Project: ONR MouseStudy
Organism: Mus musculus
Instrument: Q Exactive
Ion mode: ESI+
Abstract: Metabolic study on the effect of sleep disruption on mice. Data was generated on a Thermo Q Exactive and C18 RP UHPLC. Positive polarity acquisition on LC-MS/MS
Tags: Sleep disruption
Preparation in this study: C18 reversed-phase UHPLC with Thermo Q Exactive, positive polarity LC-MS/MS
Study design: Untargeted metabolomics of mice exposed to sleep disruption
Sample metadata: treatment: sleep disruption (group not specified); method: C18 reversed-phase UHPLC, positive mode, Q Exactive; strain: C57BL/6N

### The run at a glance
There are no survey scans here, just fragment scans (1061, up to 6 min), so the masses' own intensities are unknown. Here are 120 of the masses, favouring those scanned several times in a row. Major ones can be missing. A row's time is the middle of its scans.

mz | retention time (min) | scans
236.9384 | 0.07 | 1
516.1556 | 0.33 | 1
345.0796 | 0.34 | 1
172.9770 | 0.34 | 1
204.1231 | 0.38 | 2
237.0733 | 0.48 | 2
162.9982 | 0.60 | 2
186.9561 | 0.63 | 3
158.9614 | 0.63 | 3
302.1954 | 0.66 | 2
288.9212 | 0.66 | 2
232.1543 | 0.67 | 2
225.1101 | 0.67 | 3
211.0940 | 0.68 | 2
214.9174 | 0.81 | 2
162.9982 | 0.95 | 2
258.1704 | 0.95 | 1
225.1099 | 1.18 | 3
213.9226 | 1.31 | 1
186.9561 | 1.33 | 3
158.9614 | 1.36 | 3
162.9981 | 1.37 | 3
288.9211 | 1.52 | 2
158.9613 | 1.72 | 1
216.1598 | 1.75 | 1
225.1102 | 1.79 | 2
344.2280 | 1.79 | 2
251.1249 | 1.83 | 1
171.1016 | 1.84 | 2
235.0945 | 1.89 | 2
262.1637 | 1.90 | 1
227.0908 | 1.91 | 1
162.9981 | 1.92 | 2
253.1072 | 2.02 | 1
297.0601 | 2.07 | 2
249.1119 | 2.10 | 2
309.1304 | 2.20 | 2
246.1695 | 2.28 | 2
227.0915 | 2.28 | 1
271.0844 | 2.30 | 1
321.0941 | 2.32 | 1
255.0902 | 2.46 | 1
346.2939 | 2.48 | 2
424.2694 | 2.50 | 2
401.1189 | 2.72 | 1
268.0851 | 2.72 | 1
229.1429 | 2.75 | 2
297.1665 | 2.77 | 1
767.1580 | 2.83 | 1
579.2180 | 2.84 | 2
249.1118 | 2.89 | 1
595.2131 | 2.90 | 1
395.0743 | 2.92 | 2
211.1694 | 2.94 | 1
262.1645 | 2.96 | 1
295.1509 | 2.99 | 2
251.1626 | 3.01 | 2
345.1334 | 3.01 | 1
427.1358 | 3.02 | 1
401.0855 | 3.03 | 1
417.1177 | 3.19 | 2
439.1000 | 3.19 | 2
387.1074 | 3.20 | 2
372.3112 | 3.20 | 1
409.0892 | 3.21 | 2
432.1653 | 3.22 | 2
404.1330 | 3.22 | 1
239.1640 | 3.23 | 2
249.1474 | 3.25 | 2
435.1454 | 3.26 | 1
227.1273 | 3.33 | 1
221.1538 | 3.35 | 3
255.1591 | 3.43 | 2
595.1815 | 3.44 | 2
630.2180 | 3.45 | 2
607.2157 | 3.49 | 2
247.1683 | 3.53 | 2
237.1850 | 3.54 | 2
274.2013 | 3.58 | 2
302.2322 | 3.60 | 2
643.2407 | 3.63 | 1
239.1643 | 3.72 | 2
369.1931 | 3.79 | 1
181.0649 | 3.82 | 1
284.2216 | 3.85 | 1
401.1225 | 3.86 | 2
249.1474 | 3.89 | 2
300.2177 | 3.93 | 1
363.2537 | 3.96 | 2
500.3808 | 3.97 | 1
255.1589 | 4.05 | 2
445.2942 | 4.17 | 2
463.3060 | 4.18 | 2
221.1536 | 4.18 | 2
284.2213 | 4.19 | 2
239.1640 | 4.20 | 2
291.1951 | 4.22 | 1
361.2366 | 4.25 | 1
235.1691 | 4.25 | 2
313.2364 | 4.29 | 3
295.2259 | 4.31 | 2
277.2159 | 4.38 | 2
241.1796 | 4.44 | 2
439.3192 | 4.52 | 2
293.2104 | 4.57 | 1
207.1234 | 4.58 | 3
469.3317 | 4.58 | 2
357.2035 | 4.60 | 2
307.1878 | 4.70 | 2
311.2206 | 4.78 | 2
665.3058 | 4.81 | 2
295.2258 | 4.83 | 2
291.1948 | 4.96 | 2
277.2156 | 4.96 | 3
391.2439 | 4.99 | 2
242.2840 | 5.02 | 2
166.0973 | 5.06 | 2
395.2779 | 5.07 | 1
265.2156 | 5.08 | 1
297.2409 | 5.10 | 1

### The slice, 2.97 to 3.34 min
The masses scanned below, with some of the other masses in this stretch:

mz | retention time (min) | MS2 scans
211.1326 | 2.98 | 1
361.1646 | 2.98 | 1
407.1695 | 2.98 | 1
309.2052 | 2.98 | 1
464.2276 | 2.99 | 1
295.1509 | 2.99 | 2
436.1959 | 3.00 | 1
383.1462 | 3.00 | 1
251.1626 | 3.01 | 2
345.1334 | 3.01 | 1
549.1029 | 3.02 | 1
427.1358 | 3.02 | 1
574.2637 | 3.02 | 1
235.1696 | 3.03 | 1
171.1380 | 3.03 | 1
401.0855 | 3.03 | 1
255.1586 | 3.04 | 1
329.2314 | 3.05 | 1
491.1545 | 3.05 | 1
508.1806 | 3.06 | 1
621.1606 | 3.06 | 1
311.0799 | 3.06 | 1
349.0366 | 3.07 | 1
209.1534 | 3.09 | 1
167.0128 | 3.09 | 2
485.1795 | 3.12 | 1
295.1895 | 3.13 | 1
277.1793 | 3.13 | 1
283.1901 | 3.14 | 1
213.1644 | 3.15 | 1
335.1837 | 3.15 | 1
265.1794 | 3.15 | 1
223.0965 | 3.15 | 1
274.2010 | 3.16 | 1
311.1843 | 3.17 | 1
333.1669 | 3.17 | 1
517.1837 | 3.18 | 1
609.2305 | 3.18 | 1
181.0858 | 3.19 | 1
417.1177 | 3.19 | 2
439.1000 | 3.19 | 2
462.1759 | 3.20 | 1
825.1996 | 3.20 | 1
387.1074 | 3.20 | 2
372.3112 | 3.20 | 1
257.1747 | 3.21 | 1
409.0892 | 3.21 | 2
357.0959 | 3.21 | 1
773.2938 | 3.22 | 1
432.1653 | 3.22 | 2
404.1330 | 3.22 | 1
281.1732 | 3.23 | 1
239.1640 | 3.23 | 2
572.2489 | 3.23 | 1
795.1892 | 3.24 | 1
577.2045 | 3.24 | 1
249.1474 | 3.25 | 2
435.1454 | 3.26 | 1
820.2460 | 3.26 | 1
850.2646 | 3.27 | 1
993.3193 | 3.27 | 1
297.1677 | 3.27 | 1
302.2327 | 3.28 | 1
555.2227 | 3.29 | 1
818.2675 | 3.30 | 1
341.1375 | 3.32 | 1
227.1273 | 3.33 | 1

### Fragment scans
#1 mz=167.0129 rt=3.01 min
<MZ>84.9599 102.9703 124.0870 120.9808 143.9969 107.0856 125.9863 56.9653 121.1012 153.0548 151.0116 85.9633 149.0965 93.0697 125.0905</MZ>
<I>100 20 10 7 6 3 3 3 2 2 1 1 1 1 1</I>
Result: Reads as inorganic or metal-containing ion.

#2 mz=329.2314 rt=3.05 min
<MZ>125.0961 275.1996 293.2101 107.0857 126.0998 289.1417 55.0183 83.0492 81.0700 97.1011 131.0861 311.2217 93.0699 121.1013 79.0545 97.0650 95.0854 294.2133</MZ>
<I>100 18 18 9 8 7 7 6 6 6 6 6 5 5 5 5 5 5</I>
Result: Ion formula C18H33O5+; adduct and structure open.
Annotated peaks: 55.0183 C3H3O+ | 79.0545 C6H7+ | 81.0700 C6H9+ | 83.0492 C5H7O+ | 93.0699 C7H9+ | 95.0854 C7H11+ | 97.0650 C6H9O+ | 97.1011 C7H13+ | 107.0857 C8H11+ | 121.1013 C9H13+ | 125.0961 C8H13O+ | 131.0861 C10H11+ | 275.1996 C18H27O2+ | 293.2101 C18H29O3+ | 311.2217 C18H31O4+

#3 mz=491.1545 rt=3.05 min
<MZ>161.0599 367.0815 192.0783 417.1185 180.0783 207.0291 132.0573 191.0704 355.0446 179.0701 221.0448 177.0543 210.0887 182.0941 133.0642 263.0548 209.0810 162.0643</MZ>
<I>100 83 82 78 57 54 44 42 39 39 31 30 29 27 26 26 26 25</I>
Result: Best ion formula, uncertain: C24H27O11+.
Annotated peaks: 132.0573 C9H8O+• | 133.0642 C9H9O+ | 161.0599 C10H9O2+ | 177.0543 C10H9O3+ | 179.0701 C10H11O3+ | 180.0783 C10H12O3+• | 182.0941 C10H14O3+• | 191.0704 C11H11O3+ | 192.0783 C11H12O3+• | 207.0291 C10H7O5+ | 209.0810 C11H13O4+ | 210.0887 C11H14O4+• | 221.0448 C11H9O5+ | 263.0548 C13H11O6+ | 417.1185 C21H21O9+

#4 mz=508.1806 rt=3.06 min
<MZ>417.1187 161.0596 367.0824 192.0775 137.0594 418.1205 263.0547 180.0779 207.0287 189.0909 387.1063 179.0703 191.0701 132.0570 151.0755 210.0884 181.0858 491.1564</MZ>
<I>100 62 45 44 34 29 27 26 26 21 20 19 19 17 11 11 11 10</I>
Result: Best ion formula, uncertain: C24H30NO11+. Another ion of the same compound would help confirm this.
Annotated peaks: 132.0570 C9H8O+• | 137.0594 C8H9O2+ | 151.0755 C9H11O2+ | 161.0596 C10H9O2+ | 179.0703 C10H11O3+ | 180.0779 C10H12O3+• | 181.0858 C10H13O3+ | 189.0909 C12H13O2+ | 191.0701 C11H11O3+ | 192.0775 C11H12O3+• | 207.0287 C10H7O5+ | 210.0884 C11H14O4+• | 263.0547 C13H11O6+ | 387.1063 C20H19O8+ | 417.1187 C21H21O9+ | 491.1564 C24H27O11+

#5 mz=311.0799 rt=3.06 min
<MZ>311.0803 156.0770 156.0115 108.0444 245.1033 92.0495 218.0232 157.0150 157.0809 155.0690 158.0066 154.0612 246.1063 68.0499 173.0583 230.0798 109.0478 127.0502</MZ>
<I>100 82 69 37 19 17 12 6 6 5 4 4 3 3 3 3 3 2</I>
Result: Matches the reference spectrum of Sulfadimethoxine. Formula C12H14N4O4S, ion [M+H]+, structure COc1cc(NS(=O)(=O)c2ccc(N)cc2)nc(OC)n1. Alternative with the same formula: Sulfadoxine (COc1ncnc(NS(=O)(=O)c2ccc(N)cc2)c1OC).
Annotated peaks: 92.0495 C6H6N+ | 108.0444 C6H6NO+ | 127.0502 C5H7N2O2+ | 154.0612 C6H8N3O2+ | 156.0115 C6H6NO2S+ | 156.0770 C6H10N3O2+ | 218.0232 C6H8N3O4S+ | 245.1033 C12H13N4O2+ | 311.0803 C12H15N4O4S+ (precursor)

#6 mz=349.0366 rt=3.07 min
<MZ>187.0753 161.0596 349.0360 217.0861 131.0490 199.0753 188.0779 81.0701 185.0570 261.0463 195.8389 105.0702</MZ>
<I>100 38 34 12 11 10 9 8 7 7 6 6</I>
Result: Elutes with scan 5, and together they fit one molecule, C12H14N4O4S, as [M+H]+ there and [M+K]+ here. Likely Sulfadimethoxine, COc1cc(NS(=O)(=O)c2ccc(N)cc2)nc(OC)n1 (C12H14N4O4S, [M+K]+). This scan alone may not settle the call.
Annotated peaks: 81.0701 C6H9+ | 105.0702 C8H9+ | 131.0490 C9H7O+ | 161.0596 C10H9O2+ | 217.0861 C9H14KN4+ | 261.0463 C11H14KN2OS+ | 349.0360 C12H14KN4O4S+ (precursor)
Possible structures for C12H14N4O4S [M+K]+ (probability): Sulfadimethoxine, COc1cc(NS(=O)(=O)c2ccc(N)cc2)nc(OC)n1, p=0.75 | something else, p=0.25

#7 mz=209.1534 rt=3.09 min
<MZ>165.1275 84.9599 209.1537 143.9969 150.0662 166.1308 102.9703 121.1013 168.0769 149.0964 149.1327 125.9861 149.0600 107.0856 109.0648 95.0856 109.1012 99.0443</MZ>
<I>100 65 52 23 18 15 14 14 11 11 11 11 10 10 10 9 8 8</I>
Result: Ion formula C13H21O2+; adduct and structure open.

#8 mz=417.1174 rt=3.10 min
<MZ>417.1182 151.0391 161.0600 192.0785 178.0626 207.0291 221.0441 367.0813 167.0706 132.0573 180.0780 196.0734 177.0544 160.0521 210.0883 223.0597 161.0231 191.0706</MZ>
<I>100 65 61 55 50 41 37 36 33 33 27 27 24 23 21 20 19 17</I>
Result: Ion C21H21O9+, likely [M+H]+ of C21H20O9; structure open.
Annotated peaks: 132.0573 C9H8O+• | 151.0391 C8H7O3+ | 160.0521 C10H8O2+• | 161.0231 C9H5O3+ | 161.0600 C10H9O2+ | 167.0706 C9H11O3+ | 177.0544 C10H9O3+ | 178.0626 C10H10O3+• | 180.0780 C10H12O3+• | 191.0706 C11H11O3+ | 192.0785 C11H12O3+• | 196.0734 C10H12O4+• | 207.0291 C10H7O5+ | 210.0883 C11H14O4+• | 221.0441 C11H9O5+ | 223.0597 C11H11O5+ | 367.0813 C20H15O7+ | 417.1182 C21H21O9+ (precursor)
Possible structures for C21H20O9 [M+H]+ (probability): Cleomiscosin C, COc1cc(C2Oc3c(OC)cc4ccc(=O)oc4c3OC2CO)cc(OC)c1O, p=0.14 | Clemiscosin D, COc1cc(C2Oc3c(c(OC)cc4ccc(=O)oc34)OC2CO)cc(OC)c1O, p=0.07 | Aleuritin, COc1cc(C2Oc3c(OC)cc4oc(=O)ccc4c3OC2CO)cc(OC)c1O, p=0.04 | something else, p=0.75

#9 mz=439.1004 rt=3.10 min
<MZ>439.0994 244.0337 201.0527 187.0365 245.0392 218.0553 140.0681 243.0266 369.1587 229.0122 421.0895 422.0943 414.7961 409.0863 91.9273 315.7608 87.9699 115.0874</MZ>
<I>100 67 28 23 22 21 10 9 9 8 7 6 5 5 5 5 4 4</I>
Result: Appears at about the same time as scan 8, and together they fit one molecule, C21H20O9, as [M+H]+ there and [M+Na]+ here. The ion is then C21H20NaO9+.
Annotated peaks: 187.0365 C9H8NaO3+ | 201.0527 C10H10NaO3+ | 218.0553 C10H11NaO4+• | 243.0266 C11H8NaO5+ | 244.0337 C11H9NaO5+• | 421.0895 C21H18NaO8+ | 439.0994 C21H20NaO9+ (precursor)
Possible structures for C21H20O9 [M+Na]+ (probability): Cleomiscosin C, COc1cc(C2Oc3c(OC)cc4ccc(=O)oc4c3OC2CO)cc(OC)c1O, p=0.09 | Aleuritin, COc1cc(C2Oc3c(OC)cc4oc(=O)ccc4c3OC2CO)cc(OC)c1O, p=0.04 | something else, p=0.87

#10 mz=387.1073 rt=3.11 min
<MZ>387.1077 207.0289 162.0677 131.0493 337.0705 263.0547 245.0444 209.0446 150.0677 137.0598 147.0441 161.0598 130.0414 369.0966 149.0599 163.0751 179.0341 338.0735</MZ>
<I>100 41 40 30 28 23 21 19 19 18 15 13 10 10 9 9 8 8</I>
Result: Ion formula C20H19O8+; adduct and structure open.
Annotated peaks: 130.0414 C9H6O+• | 131.0493 C9H7O+ | 137.0598 C8H9O2+ | 147.0441 C9H7O2+ | 149.0599 C9H9O2+ | 150.0677 C9H10O2+• | 161.0598 C10H9O2+ | 162.0677 C10H10O2+• | 163.0751 C10H11O2+ | 179.0341 C9H7O4+ | 207.0289 C10H7O5+ | 209.0446 C10H9O5+ | 245.0444 C13H9O5+ | 263.0547 C13H11O6+ | 337.0705 C19H13O6+ | 369.0966 C20H17O7+ | 387.1077 C20H19O8+ (precursor)

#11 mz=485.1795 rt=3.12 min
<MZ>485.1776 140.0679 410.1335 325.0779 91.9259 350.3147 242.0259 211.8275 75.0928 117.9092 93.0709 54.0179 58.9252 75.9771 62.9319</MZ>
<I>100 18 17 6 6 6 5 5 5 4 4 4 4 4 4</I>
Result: Best ion formula, uncertain: C24H30NaO9+. This scan alone may not settle the call.

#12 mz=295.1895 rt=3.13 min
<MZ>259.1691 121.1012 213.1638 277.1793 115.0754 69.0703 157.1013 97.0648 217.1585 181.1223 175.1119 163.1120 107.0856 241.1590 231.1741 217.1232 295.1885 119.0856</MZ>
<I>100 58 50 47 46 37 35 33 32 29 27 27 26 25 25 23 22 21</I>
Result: Ion C17H27O4+, likely [M+H]+ of C17H26O4; structure open.
Annotated peaks: 69.0703 C5H9+ | 97.0648 C6H9O+ | 107.0856 C8H11+ | 115.0754 C6H11O2+ | 119.0856 C9H11+ | 121.1012 C9H13+ | 157.1013 C12H13+ | 163.1120 C11H15O+ | 175.1119 C12H15O+ | 181.1223 C11H17O2+ | 213.1638 C16H21+ | 217.1232 C14H17O2+ | 217.1585 C15H21O+ | 231.1741 C16H23O+ | 241.1590 C17H21O+ | 259.1691 C17H23O2+ | 277.1793 C17H25O3+ | 295.1885 C17H27O4+ (precursor)

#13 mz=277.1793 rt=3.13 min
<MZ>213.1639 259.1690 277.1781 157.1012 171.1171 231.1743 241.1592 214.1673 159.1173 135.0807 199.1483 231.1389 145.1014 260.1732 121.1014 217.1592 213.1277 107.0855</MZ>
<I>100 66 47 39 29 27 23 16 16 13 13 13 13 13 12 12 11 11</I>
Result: Appears at about the same time as scan 12, and together they fit one molecule, C17H26O4, as [M+H]+ there and [M+H-H2O]+ here. So this ion is probably C17H25O3+.
Annotated peaks: 107.0855 C8H11+ | 121.1014 C9H13+ | 135.0807 C9H11O+ | 145.1014 C11H13+ | 157.1012 C12H13+ | 159.1173 C12H15+ | 171.1171 C13H15+ | 199.1483 C15H19+ | 213.1277 C15H17O+ | 213.1639 C16H21+ | 217.1592 C15H21O+ | 231.1389 C15H19O2+ | 231.1743 C16H23O+ | 241.1592 C17H21O+ | 259.1690 C17H23O2+ | 277.1781 C17H25O3+ (precursor)

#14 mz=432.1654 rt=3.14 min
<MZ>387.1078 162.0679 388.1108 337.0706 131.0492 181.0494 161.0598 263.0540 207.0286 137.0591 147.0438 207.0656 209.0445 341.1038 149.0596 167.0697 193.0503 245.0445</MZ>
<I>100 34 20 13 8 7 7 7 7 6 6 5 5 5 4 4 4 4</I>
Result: Ion C22H26NO8+, likely [M+NH4]+ of C22H22O8; structure open. Likely class: Coumarinolignans.
Annotated peaks: 131.0492 C9H7O+ | 137.0591 C8H9O2+ | 147.0438 C9H7O2+ | 149.0596 C9H9O2+ | 161.0598 C10H9O2+ | 162.0679 C10H10O2+• | 167.0697 C9H11O3+ | 181.0494 C9H9O4+ | 207.0286 C10H7O5+ | 207.0656 C11H11O4+ | 209.0445 C10H9O5+ | 263.0540 C13H11O6+ | 337.0706 C19H13O6+ | 341.1038 C19H17O6+ | 387.1078 C20H19O8+
Possible structures for C22H22O8 [M+NH4]+ (probability): CCOc1ccc(C2Oc3c(c(OC)cc4ccc(=O)oc34)OC2CO)cc1OC, p=0.29 | CCOc1ccc(C2Oc3c(OC)cc4ccc(=O)oc4c3OC2CO)cc1OC (in silico), p=0.09 | something else, p=0.62

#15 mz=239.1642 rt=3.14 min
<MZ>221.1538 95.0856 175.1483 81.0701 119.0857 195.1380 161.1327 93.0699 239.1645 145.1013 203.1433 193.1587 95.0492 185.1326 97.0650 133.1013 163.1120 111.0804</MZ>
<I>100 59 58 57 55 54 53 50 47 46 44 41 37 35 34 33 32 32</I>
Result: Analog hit: 5-hydroxyculmorin | CC1(C)C(O)CCC2(C)C3C(O)CC2(C)C(O)C31 | [M+H-H2O]+ | delta +1.9793 | +O -CH2. (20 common, 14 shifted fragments) Ion formula C14H23O3+. The link is tentative.
Annotated peaks: 81.0701 C6H9+ | 93.0699 C7H9+ | 95.0492 C6H7O+ | 95.0856 C7H11+ | 97.0650 C6H9O+ | 111.0804 C7H11O+ | 119.0857 C9H11+ | 133.1013 C10H13+ | 145.1013 C11H13+ | 161.1327 C12H17+ | 163.1120 C11H15O+ | 175.1483 C13H19+ | 193.1587 C13H21O+ | 203.1433 C14H19O+ | 221.1538 C14H21O2+ | 239.1645 C14H23O3+ (precursor)

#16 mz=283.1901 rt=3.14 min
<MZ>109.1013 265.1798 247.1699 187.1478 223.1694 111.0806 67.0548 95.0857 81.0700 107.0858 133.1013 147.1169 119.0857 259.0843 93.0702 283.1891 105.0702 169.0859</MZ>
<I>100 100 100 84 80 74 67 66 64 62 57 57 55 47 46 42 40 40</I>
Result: Ion formula C16H27O4+; adduct and structure open.
Annotated peaks: 67.0548 C5H7+ | 81.0700 C6H9+ | 93.0702 C7H9+ | 95.0857 C7H11+ | 105.0702 C8H9+ | 107.0858 C8H11+ | 109.1013 C8H13+ | 111.0806 C7H11O+ | 119.0857 C9H11+ | 133.1013 C10H13+ | 147.1169 C11H15+ | 169.0859 C9H13O3+ | 187.1478 C14H19+ | 223.1694 C14H23O2+ | 247.1699 C16H23O2+ | 265.1798 C16H25O3+ | 283.1891 C16H27O4+ (precursor)

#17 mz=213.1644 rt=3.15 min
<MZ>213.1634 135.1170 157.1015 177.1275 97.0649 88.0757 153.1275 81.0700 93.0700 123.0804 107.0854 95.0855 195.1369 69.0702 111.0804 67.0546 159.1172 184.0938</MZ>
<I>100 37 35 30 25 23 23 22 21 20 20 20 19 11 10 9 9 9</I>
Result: Best ion formula, uncertain: C16H21+. This spectrum alone may not be enough to confirm it.
Annotated peaks: 67.0546 C5H7+ | 69.0702 C5H9+ | 81.0700 C6H9+ | 93.0700 C7H9+ | 95.0855 C7H11+ | 107.0854 C8H11+ | 135.1170 C10H15+ | 157.1015 C12H13+ | 159.1172 C12H15+ | 213.1634 C16H21+ (precursor)

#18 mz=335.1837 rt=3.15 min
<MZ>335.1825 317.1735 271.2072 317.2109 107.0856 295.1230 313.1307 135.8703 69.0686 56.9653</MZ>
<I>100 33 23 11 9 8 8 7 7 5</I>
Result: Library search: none. Formula: undetermined. Neutral losses: H2O to 317.1735. By mass alone: 107.0856 C8H11+.

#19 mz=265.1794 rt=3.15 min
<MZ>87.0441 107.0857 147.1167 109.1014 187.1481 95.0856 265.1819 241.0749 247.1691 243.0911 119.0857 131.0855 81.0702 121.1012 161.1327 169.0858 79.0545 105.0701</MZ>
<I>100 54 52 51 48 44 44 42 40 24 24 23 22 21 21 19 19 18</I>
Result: Ion formula C16H25O3+; adduct and structure open.
Annotated peaks: 79.0545 C6H7+ | 81.0702 C6H9+ | 87.0441 C4H7O2+ | 95.0856 C7H11+ | 105.0701 C8H9+ | 107.0857 C8H11+ | 109.1014 C8H13+ | 119.0857 C9H11+ | 121.1012 C9H13+ | 131.0855 C10H11+ | 147.1167 C11H15+ | 161.1327 C12H17+ | 169.0858 C9H13O3+ | 187.1481 C14H19+ | 247.1691 C16H23O2+ | 265.1819 C16H25O3+ (precursor)

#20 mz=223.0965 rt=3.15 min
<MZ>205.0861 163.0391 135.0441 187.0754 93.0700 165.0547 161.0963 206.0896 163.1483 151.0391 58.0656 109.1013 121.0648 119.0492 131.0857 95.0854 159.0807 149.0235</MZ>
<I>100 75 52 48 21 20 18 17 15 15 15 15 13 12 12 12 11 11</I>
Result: Ion C12H15O4+, likely [M+H]+ of C12H14O4; structure open.
Annotated peaks: 93.0700 C7H9+ | 95.0854 C7H11+ | 109.1013 C8H13+ | 119.0492 C8H7O+ | 121.0648 C8H9O+ | 131.0857 C10H11+ | 135.0441 C8H7O2+ | 149.0235 C8H5O3+ | 151.0391 C8H7O3+ | 159.0807 C11H11O+ | 161.0963 C11H13O+ | 163.0391 C9H7O3+ | 165.0547 C9H9O3+ | 187.0754 C12H11O2+ | 205.0861 C12H13O3+

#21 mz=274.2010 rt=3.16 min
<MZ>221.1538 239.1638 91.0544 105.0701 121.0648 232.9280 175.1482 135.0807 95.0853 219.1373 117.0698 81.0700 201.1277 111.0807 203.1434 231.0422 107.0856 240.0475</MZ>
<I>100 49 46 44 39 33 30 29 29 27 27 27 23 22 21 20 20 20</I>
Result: Ion C14H28NO4+, likely [M+NH4]+ of C14H24O4; structure open.
Annotated peaks: 81.0700 C6H9+ | 91.0544 C7H7+ | 95.0853 C7H11+ | 105.0701 C8H9+ | 107.0856 C8H11+ | 111.0807 C7H11O+ | 117.0698 C9H9+ | 121.0648 C8H9O+ | 135.0807 C9H11O+ | 175.1482 C13H19+ | 203.1434 C14H19O+ | 221.1538 C14H21O2+ | 239.1638 C14H23O3+

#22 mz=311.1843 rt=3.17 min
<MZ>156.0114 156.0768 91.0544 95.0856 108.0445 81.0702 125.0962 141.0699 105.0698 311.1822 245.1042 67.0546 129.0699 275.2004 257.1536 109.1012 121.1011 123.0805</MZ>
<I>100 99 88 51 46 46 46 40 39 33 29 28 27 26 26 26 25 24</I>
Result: Best ion formula, uncertain: C17H27O5+. Another ion of the same compound would help confirm this.
Annotated peaks: 67.0546 C5H7+ | 81.0702 C6H9+ | 91.0544 C7H7+ | 95.0856 C7H11+ | 105.0698 C8H9+ | 109.1012 C8H13+ | 121.1011 C9H13+ | 123.0805 C8H11O+ | 125.0962 C8H13O+ | 129.0699 C10H9+ | 141.0699 C11H9+ | 257.1536 C17H21O2+ | 311.1822 C17H27O5+ (precursor)

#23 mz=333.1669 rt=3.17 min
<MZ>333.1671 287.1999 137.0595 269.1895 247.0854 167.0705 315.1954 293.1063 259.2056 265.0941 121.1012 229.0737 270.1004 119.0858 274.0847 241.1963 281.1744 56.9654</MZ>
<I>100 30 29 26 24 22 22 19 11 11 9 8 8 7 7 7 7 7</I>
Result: Best ion formula, uncertain: C17H26NaO5+.

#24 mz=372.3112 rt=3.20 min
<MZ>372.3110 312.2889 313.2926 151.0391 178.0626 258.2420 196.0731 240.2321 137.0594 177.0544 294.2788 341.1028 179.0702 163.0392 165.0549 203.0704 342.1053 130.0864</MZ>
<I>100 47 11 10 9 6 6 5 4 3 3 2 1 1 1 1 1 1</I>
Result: Best ion formula, uncertain: C21H42NO4+.
Annotated peaks: 137.0594 C8H9O2+ | 240.2321 C15H30NO+ | 258.2420 C15H32NO2+ | 294.2788 C19H36NO+ | 312.2889 C19H38NO2+ | 372.3110 C21H42NO4+ (precursor)

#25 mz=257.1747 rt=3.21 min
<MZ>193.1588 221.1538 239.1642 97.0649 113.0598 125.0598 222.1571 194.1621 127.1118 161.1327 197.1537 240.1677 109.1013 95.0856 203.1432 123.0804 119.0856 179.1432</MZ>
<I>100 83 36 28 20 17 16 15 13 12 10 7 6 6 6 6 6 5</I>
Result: Elutes with scan 21, and the two masses fit one molecule, C14H24O4, as [M+NH4]+ there and [M+H]+ here. So this ion is probably C14H25O4+.
Annotated peaks: 95.0856 C7H11+ | 97.0649 C6H9O+ | 109.1013 C8H13+ | 113.0598 C6H9O2+ | 119.0856 C9H11+ | 123.0804 C8H11O+ | 125.0598 C7H9O2+ | 127.1118 C8H15O+ | 161.1327 C12H17+ | 179.1432 C12H19O+ | 193.1588 C13H21O+ | 197.1537 C12H21O2+ | 203.1432 C14H19O+ | 221.1538 C14H21O2+ | 239.1642 C14H23O3+

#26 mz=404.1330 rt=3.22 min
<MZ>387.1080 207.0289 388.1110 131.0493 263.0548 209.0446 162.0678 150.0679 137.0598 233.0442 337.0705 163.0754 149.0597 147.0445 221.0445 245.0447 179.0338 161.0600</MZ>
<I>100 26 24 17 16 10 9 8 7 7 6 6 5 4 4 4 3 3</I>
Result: Likely Cleomiscosin A, COc1cc(C2Oc3c(OC)cc4ccc(=O)oc4c3OC2CO)ccc1O or a close isomer (C20H18O8, [M+NH4]+).
Annotated peaks: 131.0493 C9H7O+ | 137.0598 C8H9O2+ | 147.0445 C9H7O2+ | 149.0597 C9H9O2+ | 163.0754 C10H11O2+ | 207.0289 C10H7O5+ | 209.0446 C10H9O5+ | 221.0445 C11H9O5+ | 233.0442 C12H9O5+ | 263.0548 C13H11O6+ | 337.0705 C19H13O6+ | 387.1080 C20H19O8+
Possible structures for C20H18O8 [M+NH4]+ (probability): Cleomiscosin A, COc1cc(C2Oc3c(OC)cc4ccc(=O)oc4c3OC2CO)ccc1O, p=0.35 | Cleomiscosin B, COc1cc(C2Oc3c(c(OC)cc4ccc(=O)oc34)OC2CO)ccc1O, p=0.19 | COc1ccc(C2Oc3c(OC)cc4ccc(=O)oc4c3OC2CO)cc1O, p=0.05 | something else, p=0.41

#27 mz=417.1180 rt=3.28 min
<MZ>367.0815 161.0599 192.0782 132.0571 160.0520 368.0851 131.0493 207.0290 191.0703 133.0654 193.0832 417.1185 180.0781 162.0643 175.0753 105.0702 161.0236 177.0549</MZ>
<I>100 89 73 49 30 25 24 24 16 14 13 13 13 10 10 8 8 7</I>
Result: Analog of Cleomiscosin A (COc1cc(C2Oc3c(OC)cc4ccc(=O)oc4c3OC2CO)ccc1O); mass difference +30.0106, +CH2O. 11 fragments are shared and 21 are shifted. Ion C21H21O9+, neutral C21H20O9. The scaffold is a hypothesis.
Annotated peaks: 105.0702 C8H9+ | 131.0493 C9H7O+ | 132.0571 C9H8O+• | 133.0654 C9H9O+ | 160.0520 C10H8O2+• | 161.0236 C9H5O3+ | 161.0599 C10H9O2+ | 175.0753 C11H11O2+ | 177.0549 C10H9O3+ | 180.0781 C10H12O3+• | 191.0703 C11H11O3+ | 192.0782 C11H12O3+• | 207.0290 C10H7O5+ | 367.0815 C20H15O7+ | 417.1185 C21H21O9+ (precursor)

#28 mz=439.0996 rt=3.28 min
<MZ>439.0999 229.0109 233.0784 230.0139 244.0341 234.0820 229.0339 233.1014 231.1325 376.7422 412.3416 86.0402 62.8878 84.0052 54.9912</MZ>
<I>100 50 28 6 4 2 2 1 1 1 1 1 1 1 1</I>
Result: Comes out with scan 8, and the two masses fit one molecule, C21H20O9, as [M+H]+ there and [M+Na]+ here. That would make the ion C21H20NaO9+.
Annotated peaks: 229.0109 C10H6NaO5+ | 233.0784 C11H14NaO4+ | 439.0999 C21H20NaO9+ (precursor)
Possible structures for C21H20O9 [M+Na]+ (probability): Cleomiscosin C, COc1cc(C2Oc3c(OC)cc4ccc(=O)oc4c3OC2CO)cc(OC)c1O, p=0.12 | Aleuritin, COc1cc(C2Oc3c(OC)cc4oc(=O)ccc4c3OC2CO)cc(OC)c1O, p=0.05 | Clemiscosin D, COc1cc(C2Oc3c(c(OC)cc4ccc(=O)oc34)OC2CO)cc(OC)c1O, p=0.03 | something else, p=0.80

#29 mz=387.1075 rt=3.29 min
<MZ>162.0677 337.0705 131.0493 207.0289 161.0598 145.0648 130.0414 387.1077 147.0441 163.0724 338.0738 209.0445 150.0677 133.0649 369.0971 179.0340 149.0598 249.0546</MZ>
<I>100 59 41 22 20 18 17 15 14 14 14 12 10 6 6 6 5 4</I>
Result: Appears at about the same time as scan 26, and together they fit one molecule, C20H18O8, as [M+NH4]+ there and [M+H]+ here. [M+H]+ of Cleomiscosin A (C20H18O8); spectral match. COc1cc(C2Oc3c(OC)cc4ccc(=O)oc4c3OC2CO)ccc1O.
Annotated peaks: 130.0414 C9H6O+• | 131.0493 C9H7O+ | 133.0649 C9H9O+ | 145.0648 C10H9O+ | 147.0441 C9H7O2+ | 149.0598 C9H9O2+ | 150.0677 C9H10O2+• | 161.0598 C10H9O2+ | 162.0677 C10H10O2+• | 179.0340 C9H7O4+ | 207.0289 C10H7O5+ | 209.0445 C10H9O5+ | 249.0546 C16H9O3+ | 337.0705 C19H13O6+ | 369.0971 C20H17O7+ | 387.1077 C20H19O8+ (precursor)

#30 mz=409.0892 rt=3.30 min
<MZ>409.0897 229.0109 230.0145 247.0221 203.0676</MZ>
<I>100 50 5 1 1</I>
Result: Elutes with scan 26, and the two masses fit one molecule, C20H18O8, as [M+NH4]+ there and [M+Na]+ here. Likely Cleomiscosin A, COc1cc(C2Oc3c(OC)cc4ccc(=O)oc4c3OC2CO)ccc1O or a close isomer (C20H18O8, [M+Na]+).
Annotated peaks: 229.0109 C10H6NaO5+ | 409.0897 C20H18NaO8+ (precursor)
Possible structures for C20H18O8 [M+Na]+ (probability): Cleomiscosin A, COc1cc(C2Oc3c(OC)cc4ccc(=O)oc4c3OC2CO)ccc1O, p=0.37 | Cleomiscosin B, COc1cc(C2Oc3c(c(OC)cc4ccc(=O)oc34)OC2CO)ccc1O, p=0.18 | something else, p=0.45

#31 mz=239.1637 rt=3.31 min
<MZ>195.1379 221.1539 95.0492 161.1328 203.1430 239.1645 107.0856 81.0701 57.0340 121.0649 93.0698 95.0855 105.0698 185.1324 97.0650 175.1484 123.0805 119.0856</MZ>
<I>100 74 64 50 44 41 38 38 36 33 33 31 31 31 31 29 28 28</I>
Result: Comes out with scan 21, and the two masses fit one molecule, C14H24O4, as [M+NH4]+ there and [M+H-H2O]+ here. So this ion is probably C14H23O3+.
Annotated peaks: 57.0340 C3H5O+ | 81.0701 C6H9+ | 93.0698 C7H9+ | 95.0492 C6H7O+ | 95.0855 C7H11+ | 97.0650 C6H9O+ | 105.0698 C8H9+ | 107.0856 C8H11+ | 119.0856 C9H11+ | 121.0649 C8H9O+ | 123.0805 C8H11O+ | 161.1328 C12H17+ | 175.1484 C13H19+ | 185.1324 C14H17+ | 195.1379 C12H19O2+ | 203.1430 C14H19O+ | 221.1539 C14H21O2+ | 239.1645 C14H23O3+ (precursor)

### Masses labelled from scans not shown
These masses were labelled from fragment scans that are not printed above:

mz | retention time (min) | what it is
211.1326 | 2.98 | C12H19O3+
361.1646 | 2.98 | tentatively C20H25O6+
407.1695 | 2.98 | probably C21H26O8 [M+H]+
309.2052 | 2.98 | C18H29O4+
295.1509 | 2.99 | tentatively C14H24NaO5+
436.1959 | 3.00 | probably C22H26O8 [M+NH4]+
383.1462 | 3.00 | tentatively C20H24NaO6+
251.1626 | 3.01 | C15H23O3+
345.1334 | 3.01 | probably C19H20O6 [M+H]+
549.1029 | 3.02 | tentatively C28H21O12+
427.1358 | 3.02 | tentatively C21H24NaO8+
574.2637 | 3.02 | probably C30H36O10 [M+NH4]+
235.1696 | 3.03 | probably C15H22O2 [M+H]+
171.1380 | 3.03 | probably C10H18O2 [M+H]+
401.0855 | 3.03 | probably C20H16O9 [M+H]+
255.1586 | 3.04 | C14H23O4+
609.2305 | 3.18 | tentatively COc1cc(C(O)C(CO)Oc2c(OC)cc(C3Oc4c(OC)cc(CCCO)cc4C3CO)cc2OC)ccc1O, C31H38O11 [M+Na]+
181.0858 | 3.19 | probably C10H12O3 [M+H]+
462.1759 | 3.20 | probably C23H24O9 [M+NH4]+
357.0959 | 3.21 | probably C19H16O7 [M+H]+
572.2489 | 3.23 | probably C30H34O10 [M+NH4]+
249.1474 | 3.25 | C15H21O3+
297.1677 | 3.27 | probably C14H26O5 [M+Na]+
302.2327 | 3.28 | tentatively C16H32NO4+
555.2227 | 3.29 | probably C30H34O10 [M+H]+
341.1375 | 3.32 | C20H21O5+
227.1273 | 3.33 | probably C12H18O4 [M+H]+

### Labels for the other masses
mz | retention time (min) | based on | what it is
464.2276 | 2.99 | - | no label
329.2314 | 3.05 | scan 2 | C18H33O5+
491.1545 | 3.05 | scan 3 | tentatively C24H27O11+
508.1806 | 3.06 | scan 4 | tentatively C24H30NO11+
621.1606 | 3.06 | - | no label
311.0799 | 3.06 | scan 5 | putatively Sulfadimethoxine or an isomer, C12H14N4O4S [M+H]+, often an added standard
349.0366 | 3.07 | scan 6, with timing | probably [M+K]+ of the molecule that gives 311.0799 (putatively Sulfadimethoxine or an isomer), often an added standard
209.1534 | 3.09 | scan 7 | probably C13H21O2+
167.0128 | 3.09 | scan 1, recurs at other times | probably an inorganic or metal-containing ion (perhaps background, or a peak's tail)
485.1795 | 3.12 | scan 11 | tentatively C24H30NaO9+
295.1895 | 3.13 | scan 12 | probably C17H26O4 [M+H]+
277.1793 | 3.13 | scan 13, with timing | probably [M+H-H2O]+ of the molecule that gives 295.1895 (C17H26O4)
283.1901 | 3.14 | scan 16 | C16H27O4+
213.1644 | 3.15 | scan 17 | tentatively C16H21+
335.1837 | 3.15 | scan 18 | no label
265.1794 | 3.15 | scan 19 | C16H25O3+
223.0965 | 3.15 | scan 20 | probably C12H14O4 [M+H]+
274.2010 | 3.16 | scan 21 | probably C14H24O4 [M+NH4]+
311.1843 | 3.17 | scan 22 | tentatively C17H27O5+
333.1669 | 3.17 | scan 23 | tentatively C17H26NaO5+
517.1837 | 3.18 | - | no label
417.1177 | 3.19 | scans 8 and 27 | probably C21H20O9 [M+H]+
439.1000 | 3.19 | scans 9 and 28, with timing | probably [M+Na]+ of the molecule that gives 417.1177 (C21H20O9)
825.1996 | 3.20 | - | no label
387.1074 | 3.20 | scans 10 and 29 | putatively Cleomiscosin A, C20H18O8 [M+H]+
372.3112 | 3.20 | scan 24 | tentatively C21H42NO4+
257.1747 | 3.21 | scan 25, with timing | probably [M+H]+ of the molecule that gives 274.2010 (C14H24O4)
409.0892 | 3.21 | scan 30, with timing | probably [M+Na]+ of the molecule that gives 387.1074 (putatively Cleomiscosin A)
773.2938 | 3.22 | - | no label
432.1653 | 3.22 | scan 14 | probably C22H22O8 [M+NH4]+
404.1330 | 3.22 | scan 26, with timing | probably [M+NH4]+ of the molecule that gives 387.1074 (putatively Cleomiscosin A)
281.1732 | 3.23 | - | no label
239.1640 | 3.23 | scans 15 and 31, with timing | probably [M+H-H2O]+ of the molecule that gives 274.2010 (C14H24O4)
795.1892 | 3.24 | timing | probably [2M+Na]+ of the molecule that gives 387.1074 (putatively Cleomiscosin A)
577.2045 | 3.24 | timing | probably [M+Na]+ of the molecule that gives 555.2227 (C30H34O10)
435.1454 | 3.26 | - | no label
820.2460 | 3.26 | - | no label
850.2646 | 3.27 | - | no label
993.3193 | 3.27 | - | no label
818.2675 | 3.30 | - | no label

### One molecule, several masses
- At 3.06 min, 2 masses probably come from one molecule, putatively Sulfadimethoxine or an isomer (C12H14N4O4S), often an added standard: 311.0799 [M+H]+ and 349.0366 [M+K]+.
- At 3.13 min, 2 masses probably come from one molecule, C17H26O4: 295.1895 [M+H]+ and 277.1793 [M+H-H2O]+.
- At 3.16 min, 3 masses probably come from one molecule, C14H24O4: 274.2010 [M+NH4]+, 257.1747 [M+H]+ and 239.1640 [M+H-H2O]+.
- At 3.19 min, 2 masses probably come from one molecule, C21H20O9: 417.1177 [M+H]+ and 439.1000 [M+Na]+.
- At 3.20 min, 4 masses probably come from one molecule, putatively Cleomiscosin A (C20H18O8): 387.1074 [M+H]+, 409.0892 [M+Na]+, 404.1330 [M+NH4]+ and 795.1892 [2M+Na]+.
- At 3.29 min, 2 masses probably come from one molecule, C30H34O10: 555.2227 [M+H]+ and 577.2045 [M+Na]+.